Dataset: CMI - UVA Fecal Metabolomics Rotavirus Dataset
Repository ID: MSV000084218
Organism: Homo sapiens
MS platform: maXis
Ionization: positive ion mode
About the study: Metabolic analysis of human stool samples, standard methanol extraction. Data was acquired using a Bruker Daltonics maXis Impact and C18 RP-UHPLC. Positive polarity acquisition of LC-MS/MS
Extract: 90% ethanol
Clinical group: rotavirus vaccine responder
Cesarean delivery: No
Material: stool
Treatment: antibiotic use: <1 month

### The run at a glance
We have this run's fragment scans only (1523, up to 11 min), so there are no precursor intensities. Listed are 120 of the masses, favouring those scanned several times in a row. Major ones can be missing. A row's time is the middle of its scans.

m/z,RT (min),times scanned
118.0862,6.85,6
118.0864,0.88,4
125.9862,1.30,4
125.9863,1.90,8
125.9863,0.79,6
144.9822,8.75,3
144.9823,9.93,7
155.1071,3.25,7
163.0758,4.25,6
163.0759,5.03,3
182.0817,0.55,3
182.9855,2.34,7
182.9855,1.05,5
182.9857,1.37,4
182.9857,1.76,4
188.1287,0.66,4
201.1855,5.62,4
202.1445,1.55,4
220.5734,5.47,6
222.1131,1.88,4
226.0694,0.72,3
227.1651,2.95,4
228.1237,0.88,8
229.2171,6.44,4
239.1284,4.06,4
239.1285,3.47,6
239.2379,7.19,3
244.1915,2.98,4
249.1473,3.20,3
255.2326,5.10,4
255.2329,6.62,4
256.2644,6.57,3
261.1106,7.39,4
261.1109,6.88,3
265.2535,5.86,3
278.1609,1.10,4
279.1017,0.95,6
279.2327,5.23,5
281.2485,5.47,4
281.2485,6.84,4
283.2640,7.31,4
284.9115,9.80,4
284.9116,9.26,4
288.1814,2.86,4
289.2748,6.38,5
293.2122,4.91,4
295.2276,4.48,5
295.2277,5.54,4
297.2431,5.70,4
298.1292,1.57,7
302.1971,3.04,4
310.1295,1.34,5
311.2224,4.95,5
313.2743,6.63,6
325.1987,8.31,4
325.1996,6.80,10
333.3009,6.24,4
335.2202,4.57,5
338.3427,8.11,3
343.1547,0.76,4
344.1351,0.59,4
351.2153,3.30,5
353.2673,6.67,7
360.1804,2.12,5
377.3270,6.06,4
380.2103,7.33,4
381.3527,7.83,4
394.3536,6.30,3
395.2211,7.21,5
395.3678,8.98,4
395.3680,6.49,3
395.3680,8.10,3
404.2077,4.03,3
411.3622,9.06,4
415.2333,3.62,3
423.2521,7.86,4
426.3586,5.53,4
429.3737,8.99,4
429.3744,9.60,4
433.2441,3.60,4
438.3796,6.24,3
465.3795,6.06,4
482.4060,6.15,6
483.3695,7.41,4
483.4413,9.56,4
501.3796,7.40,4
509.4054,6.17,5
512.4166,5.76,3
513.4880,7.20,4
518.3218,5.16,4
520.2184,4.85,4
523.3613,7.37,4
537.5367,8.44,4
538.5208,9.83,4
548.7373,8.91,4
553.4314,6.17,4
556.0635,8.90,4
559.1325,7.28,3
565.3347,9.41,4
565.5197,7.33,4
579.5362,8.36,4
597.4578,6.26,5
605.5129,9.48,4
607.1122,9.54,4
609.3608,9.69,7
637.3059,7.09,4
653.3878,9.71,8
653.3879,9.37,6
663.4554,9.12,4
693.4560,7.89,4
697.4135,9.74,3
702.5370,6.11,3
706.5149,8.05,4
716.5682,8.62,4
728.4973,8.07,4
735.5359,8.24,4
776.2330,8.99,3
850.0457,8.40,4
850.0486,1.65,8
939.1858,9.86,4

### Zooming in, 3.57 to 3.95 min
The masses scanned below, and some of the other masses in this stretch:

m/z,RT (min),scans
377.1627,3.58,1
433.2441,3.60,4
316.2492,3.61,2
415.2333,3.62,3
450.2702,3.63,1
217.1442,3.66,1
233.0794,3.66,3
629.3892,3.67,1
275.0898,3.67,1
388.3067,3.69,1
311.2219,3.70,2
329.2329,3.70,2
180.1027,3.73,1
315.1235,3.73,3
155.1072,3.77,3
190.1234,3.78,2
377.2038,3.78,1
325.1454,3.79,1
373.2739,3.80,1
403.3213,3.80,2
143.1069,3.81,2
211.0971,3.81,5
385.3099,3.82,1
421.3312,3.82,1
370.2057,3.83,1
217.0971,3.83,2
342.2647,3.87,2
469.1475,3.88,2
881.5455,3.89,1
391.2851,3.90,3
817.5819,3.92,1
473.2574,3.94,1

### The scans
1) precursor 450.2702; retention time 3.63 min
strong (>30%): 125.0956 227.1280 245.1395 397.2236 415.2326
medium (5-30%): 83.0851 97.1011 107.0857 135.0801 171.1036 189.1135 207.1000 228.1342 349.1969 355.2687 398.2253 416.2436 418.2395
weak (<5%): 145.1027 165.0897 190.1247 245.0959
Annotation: Ion formula probably C21H40NO9+.
Peak assignments: 415.2326 C21H35O8+ loss of H2O + NH3; 397.2236 C21H33O7+ loss of 2 H2O + NH3; 245.1395 C12H21O5+; 245.0959 C18H13O+; 227.1280 C12H19O4+; 171.1036 C12H13N+•; 135.0801 C9H11O+; 125.0956 C8H13O+; 107.0857 C8H11+; 97.1011 C7H13+; 83.0851 C6H11+

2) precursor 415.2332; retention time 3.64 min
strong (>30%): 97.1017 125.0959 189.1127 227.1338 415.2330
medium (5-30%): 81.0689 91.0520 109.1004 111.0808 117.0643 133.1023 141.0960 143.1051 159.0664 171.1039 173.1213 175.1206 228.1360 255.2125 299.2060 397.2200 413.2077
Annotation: Ion formula probably C21H35O8+.

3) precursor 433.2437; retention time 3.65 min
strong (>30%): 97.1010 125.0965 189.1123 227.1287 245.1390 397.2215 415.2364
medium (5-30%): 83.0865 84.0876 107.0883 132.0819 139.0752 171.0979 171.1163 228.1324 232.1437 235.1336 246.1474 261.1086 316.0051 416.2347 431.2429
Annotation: The ion is C21H37O9+. Class: Glycerolipids.
Peak assignments: 397.2215 C21H33O7+ loss of 2 H2O; 245.1390 C12H21O5+; 235.1336 C14H19O3+; 227.1287 C12H19O4+; 189.1123 C9H17O4+; 171.1163 C13H15+; 139.0752 C8H11O2+; 125.0965 C8H13O+; 97.1010 C7H13+; 83.0865 C6H11+

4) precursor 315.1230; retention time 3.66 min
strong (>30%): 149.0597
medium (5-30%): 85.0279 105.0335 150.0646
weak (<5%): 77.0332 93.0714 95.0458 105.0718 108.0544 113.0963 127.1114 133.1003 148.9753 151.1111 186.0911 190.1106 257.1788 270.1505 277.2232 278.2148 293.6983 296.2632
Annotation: Tentatively Diethylene glycol dibenzoate, O=C(OCCOCCOC(=O)c1ccccc1)c1ccccc1 (C18H18O5, [M+H]+). This scan alone may not settle the call.
Peak assignments: 149.0597 C9H9O2+; 105.0335 C7H5O+; 85.0279 C4H5O2+
Structure candidates for C18H18O5 [M+H]+, most likely first: Diethylene glycol dibenzoate, O=C(OCCOCCOC(=O)c1ccccc1)c1ccccc1: 58%; none of these: 42%

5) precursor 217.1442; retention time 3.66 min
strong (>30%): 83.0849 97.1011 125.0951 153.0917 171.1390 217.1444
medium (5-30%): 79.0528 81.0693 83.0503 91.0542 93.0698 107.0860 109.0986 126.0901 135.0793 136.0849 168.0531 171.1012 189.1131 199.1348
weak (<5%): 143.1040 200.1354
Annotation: Tentatively azelaic acid monoethyl ester, CCOC(=O)CCCCCCCC(=O)O (C11H20O4, [M+H]+).
Peak assignments: 217.1444 precursor; 189.1131 C9H17O4+ loss of C2H4; 171.1012 C9H15O3+ loss of C2H6O; 153.0917 C9H13O2+; 125.0951 C8H13O+ loss of C3H8O3; 107.0860 C8H11+; 97.1011 C7H13+; 93.0698 C7H9+; 91.0542 C7H7+; 83.0849 C6H11+; 81.0693 C6H9+
Structure candidates for C11H20O4 [M+H]+, most likely first: azelaic acid monoethyl ester, CCOC(=O)CCCCCCCC(=O)O: 52%; Undecanedioic acid, O=C(O)CCCCCCCCCC(=O)O: 3%; none of these: 45%

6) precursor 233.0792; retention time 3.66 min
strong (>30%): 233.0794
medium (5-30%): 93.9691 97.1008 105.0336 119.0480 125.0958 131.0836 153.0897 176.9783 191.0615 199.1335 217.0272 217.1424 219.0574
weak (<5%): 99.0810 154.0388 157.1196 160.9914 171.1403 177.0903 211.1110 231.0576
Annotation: Ion formula probably C11H14NaO4+. This scan alone may not settle the call.

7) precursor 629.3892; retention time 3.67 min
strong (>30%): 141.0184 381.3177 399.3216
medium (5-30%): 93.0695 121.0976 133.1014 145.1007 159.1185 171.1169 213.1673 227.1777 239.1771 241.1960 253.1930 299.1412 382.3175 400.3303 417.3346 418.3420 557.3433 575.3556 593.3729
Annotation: Ion formula probably C33H57O11+. This scan alone may not settle the call.

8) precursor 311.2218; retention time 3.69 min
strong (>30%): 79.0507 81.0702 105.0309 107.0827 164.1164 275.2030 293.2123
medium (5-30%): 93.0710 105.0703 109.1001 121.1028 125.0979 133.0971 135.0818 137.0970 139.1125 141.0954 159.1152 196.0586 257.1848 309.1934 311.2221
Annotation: The ion is C18H31O4+. Some main peaks are unassigned, so the spectrum may be mixed.

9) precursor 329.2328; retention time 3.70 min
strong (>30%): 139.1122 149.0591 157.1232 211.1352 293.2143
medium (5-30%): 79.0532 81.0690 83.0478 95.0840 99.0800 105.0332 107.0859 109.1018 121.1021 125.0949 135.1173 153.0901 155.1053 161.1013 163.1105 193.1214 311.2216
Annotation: The ion is C18H33O5+. This scan alone may not settle the call.
Peak assignments: 311.2216 C18H31O4+ loss of H2O; 157.1232 C9H17O2+; 153.0901 C9H13O2+; 149.0591 C9H9O2+; 139.1122 C9H15O+; 135.1173 C10H15+; 121.1021 C9H13+; 109.1018 C8H13+; 107.0859 C8H11+; 105.0332 C7H5O+; 99.0800 C6H11O+; 81.0690 C6H9+
Structure candidates for C18H32O5 [M+H]+, most likely first: CCCCCC1CCCCCC(O)CC(O)C(O)C=CC(=O)O1: 9%; Gliomasolide E, CCCCCC1CCCC(O)CC(O)CC(O)CC=CC(=O)O1: 5%; none of these: 86%

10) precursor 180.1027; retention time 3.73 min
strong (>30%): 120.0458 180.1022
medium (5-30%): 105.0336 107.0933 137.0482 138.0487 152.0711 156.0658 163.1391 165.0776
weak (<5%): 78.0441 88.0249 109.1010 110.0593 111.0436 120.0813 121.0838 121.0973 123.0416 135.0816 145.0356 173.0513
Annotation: Likely formula C10H13NO2 ([M+H]+, ion C10H14NO2+).

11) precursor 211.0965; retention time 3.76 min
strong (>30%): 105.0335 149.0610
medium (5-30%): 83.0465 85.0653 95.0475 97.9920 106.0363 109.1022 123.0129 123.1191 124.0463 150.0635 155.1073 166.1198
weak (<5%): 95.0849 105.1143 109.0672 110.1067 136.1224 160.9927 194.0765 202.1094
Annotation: The ion is C11H15O4+. This scan alone may not settle the call.

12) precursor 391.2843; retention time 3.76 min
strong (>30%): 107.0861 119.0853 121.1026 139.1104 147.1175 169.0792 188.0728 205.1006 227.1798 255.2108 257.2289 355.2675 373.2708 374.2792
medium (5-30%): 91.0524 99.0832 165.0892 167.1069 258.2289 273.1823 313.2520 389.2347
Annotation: The ion is C24H39O4+.

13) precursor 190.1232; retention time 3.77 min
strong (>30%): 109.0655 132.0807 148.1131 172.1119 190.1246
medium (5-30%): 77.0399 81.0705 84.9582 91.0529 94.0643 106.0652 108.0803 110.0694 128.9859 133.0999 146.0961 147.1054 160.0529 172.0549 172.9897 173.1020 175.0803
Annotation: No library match. Formula candidates: C12H16NO+ 0.92. The first would be C12H15NO as [M+H]+. If C12H16NO+: assigned ions: 172.1119 C12H14N+, 146.0961 C10H12N+, 132.0807 C9H10N+, 109.0655 C7H9O+, 108.0803 C7H10N+, 106.0652 C7H8N+, 94.0643 C6H8N+, 81.0705 C6H9+. Precursor loses H2O to 172.1119, C2H2O to 148.1131.

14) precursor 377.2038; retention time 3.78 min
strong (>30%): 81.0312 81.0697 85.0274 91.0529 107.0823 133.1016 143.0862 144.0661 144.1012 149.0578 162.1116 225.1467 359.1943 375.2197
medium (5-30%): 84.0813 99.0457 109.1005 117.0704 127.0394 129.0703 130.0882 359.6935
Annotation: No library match. Formula candidates: C15H29N4O7+ 0.30. Low-mass fragments fit 144.0661 C6H10NO3+, 143.0862 C11H11+, 133.1016 C10H13+, 129.0703 C10H9+, 127.0394 C6H7O3+, 117.0704 C9H9+, 109.1005 C8H13+, 84.0813 C5H10N+, 81.0697 C6H9+. Often a marker: 84.0813 (lysine or pipecolate immonium); isomers are possible.

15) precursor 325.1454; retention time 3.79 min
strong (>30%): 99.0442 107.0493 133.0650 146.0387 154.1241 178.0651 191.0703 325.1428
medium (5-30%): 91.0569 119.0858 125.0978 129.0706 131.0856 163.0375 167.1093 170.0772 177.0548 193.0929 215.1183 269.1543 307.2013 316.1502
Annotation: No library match. Formula: undetermined. Low-mass fragments fit 131.0856 C10H11+, 129.0706 C10H9+, 119.0858 C9H11+, 107.0493 C7H7O+, 99.0442 C5H7O2+.

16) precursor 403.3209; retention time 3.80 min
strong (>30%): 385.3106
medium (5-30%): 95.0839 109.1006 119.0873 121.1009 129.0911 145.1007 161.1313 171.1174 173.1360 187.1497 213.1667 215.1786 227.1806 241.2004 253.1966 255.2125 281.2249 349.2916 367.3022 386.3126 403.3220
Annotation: The ion is C26H43O3+. This scan alone may not settle the call.
Peak assignments: 403.3220 precursor; 385.3106 C26H41O2+ loss of H2O; 215.1786 C16H23+; 171.1174 C13H15+; 145.1007 C11H13+; 129.0911 C7H13O2+; 121.1009 C9H13+; 109.1006 C8H13+

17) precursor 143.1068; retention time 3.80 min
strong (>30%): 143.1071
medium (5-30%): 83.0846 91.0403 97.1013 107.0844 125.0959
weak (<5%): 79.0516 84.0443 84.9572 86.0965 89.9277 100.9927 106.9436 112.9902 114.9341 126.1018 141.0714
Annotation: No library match. Formula: undetermined. Precursor loses H2O to 125.0959, 2 H2O to 107.0844, CH2O2 to 97.1013, C2H4O2 to 83.0846. Low-mass fragments fit 97.1013 C7H13+, 86.0965 C5H12N+, 84.0443 C4H6NO+. Often a marker: 86.0965 (leucine or isoleucine immonium), 84.0443 (glutamate or glutamine fragment); isomers are possible.

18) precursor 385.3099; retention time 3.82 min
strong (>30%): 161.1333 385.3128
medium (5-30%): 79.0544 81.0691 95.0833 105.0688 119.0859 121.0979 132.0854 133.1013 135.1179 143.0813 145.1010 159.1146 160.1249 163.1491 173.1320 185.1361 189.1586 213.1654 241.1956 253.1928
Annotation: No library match. Formula candidates: C26H41O2+ 0.35. Low-mass fragments fit 173.1320 C13H17+, 161.1333 C12H17+, 145.1010 C11H13+, 143.0813 C6H11N2O2+, 133.1013 C10H13+, 119.0859 C9H11+, 81.0691 C6H9+, 79.0544 C6H7+.

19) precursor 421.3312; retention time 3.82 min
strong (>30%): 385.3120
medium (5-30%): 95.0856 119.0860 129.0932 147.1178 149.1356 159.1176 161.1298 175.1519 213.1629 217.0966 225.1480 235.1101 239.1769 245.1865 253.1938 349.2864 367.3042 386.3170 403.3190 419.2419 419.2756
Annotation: Likely formula C26H44O4 ([M+H]+, ion C26H45O4+). Class: Steroids and steroid derivatives.
Peak assignments: 403.3190 C26H43O3+ loss of H2O; 385.3120 C26H41O2+ loss of 2 H2O; 225.1480 C13H21O3+; 213.1629 C16H21+; 159.1176 C12H15+; 147.1178 C11H15+; 119.0860 C9H11+; 95.0856 C7H11+
Structure candidates for C26H44O4 [M+H]+, most likely first: CCOC(=O)CCC(C)C1CCC2C3CCC4CC(O)CCC4(C)C3CC(O)C12C: 9%; Obeticholic acid, CCC1C(O)C2C3CCC(C(C)CCC(=O)O)C3(C)CCC2C2(C)CCC(O)CC12: 7%; CCC1(O)CC2CC(O)CCC2(C)C2CCC3(C)C(C(C)CCC(=O)O)CCC3C21: 3%; none of these: 81%

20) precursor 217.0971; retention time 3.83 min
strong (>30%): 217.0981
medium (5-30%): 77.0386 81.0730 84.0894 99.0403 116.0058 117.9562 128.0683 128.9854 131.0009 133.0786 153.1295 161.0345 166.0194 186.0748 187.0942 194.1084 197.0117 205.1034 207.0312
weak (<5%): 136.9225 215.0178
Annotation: Ion formula probably C12H13N2O2+. This scan alone may not settle the call.

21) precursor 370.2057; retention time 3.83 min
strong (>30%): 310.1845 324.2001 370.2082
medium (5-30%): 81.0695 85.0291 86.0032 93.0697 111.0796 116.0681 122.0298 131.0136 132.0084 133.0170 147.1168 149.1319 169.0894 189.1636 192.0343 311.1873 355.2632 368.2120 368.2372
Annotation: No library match. Formula: undetermined. Precursor loses CH2O2 to 324.2001, C2H4O2 to 310.1845. Low-mass fragments fit 149.1319 C11H17+, 147.1168 C11H15+, 93.0697 C7H9+, 85.0291 C4H5O2+, 81.0695 C6H9+.

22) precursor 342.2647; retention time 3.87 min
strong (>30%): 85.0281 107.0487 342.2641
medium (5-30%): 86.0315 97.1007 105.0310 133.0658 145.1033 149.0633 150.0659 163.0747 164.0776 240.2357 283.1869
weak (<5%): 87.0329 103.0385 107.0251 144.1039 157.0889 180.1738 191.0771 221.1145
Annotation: The ion is C19H36NO4+. This scan alone may not settle the call.
Peak assignments: 342.2641 precursor; 180.1738 C12H22N+; 163.0747 C10H11O2+; 133.0658 C9H9O+; 107.0487 C7H7O+; 97.1007 C7H13+; 85.0281 C4H5O2+

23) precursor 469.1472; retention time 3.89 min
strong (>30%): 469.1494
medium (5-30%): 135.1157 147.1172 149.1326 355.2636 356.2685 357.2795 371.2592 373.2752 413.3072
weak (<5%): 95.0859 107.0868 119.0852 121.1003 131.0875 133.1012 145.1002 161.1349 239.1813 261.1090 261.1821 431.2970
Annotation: Ion formula probably C23H26NaO9+. Another ion of the same compound would help confirm this.

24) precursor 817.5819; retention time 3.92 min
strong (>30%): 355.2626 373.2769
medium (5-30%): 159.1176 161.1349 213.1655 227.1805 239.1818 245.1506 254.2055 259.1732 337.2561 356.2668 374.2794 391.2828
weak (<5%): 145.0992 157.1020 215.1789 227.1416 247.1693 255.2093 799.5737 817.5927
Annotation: Ion formula probably C48H81O10+.

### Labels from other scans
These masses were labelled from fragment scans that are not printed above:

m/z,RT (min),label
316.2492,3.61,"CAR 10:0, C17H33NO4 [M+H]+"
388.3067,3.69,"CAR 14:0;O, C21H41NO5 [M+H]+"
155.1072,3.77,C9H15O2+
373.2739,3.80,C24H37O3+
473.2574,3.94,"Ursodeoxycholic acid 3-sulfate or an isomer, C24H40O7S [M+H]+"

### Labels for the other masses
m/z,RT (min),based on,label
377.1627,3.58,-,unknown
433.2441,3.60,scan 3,C21H37O9+
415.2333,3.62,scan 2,tentatively C21H35O8+
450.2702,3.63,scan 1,tentatively C21H40NO9+
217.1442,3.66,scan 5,"tentatively azelaic acid monoethyl ester, C11H20O4 [M+H]+"
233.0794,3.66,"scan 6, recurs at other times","tentatively C11H14NaO4+ (perhaps background, or a peak's tail)"
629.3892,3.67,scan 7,tentatively C33H57O11+
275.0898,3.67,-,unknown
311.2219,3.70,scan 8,probably C18H31O4+ (the spectrum may be mixed)
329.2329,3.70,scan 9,probably C18H33O5+
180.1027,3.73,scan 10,probably C10H13NO2 [M+H]+
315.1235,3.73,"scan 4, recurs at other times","tentatively Diethylene glycol dibenzoate, C18H18O5 [M+H]+, usually a lab contaminant (perhaps background, or a peak's tail)"
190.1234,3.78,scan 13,unknown
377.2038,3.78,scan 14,unknown
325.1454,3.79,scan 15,unknown
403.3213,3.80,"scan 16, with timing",probably [M+H-H2O]+ of the molecule that gives 421.3312 (C26H44O4)
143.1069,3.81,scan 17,unknown
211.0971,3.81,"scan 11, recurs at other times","probably C11H15O4+ (perhaps background, or a peak's tail)"
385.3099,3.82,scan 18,unknown
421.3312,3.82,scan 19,probably C26H44O4 [M+H]+
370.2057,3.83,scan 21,unknown
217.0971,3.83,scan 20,tentatively C12H13N2O2+
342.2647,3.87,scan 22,probably C19H36NO4+
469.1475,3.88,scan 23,tentatively C23H26NaO9+
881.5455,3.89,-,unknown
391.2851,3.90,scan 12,probably C24H39O4+
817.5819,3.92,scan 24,tentatively C48H81O10+

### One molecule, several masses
- At 3.82 min, 2 masses probably come from one molecule, C26H44O4: 421.3312 [M+H]+ and 403.3213 [M+H-H2O]+.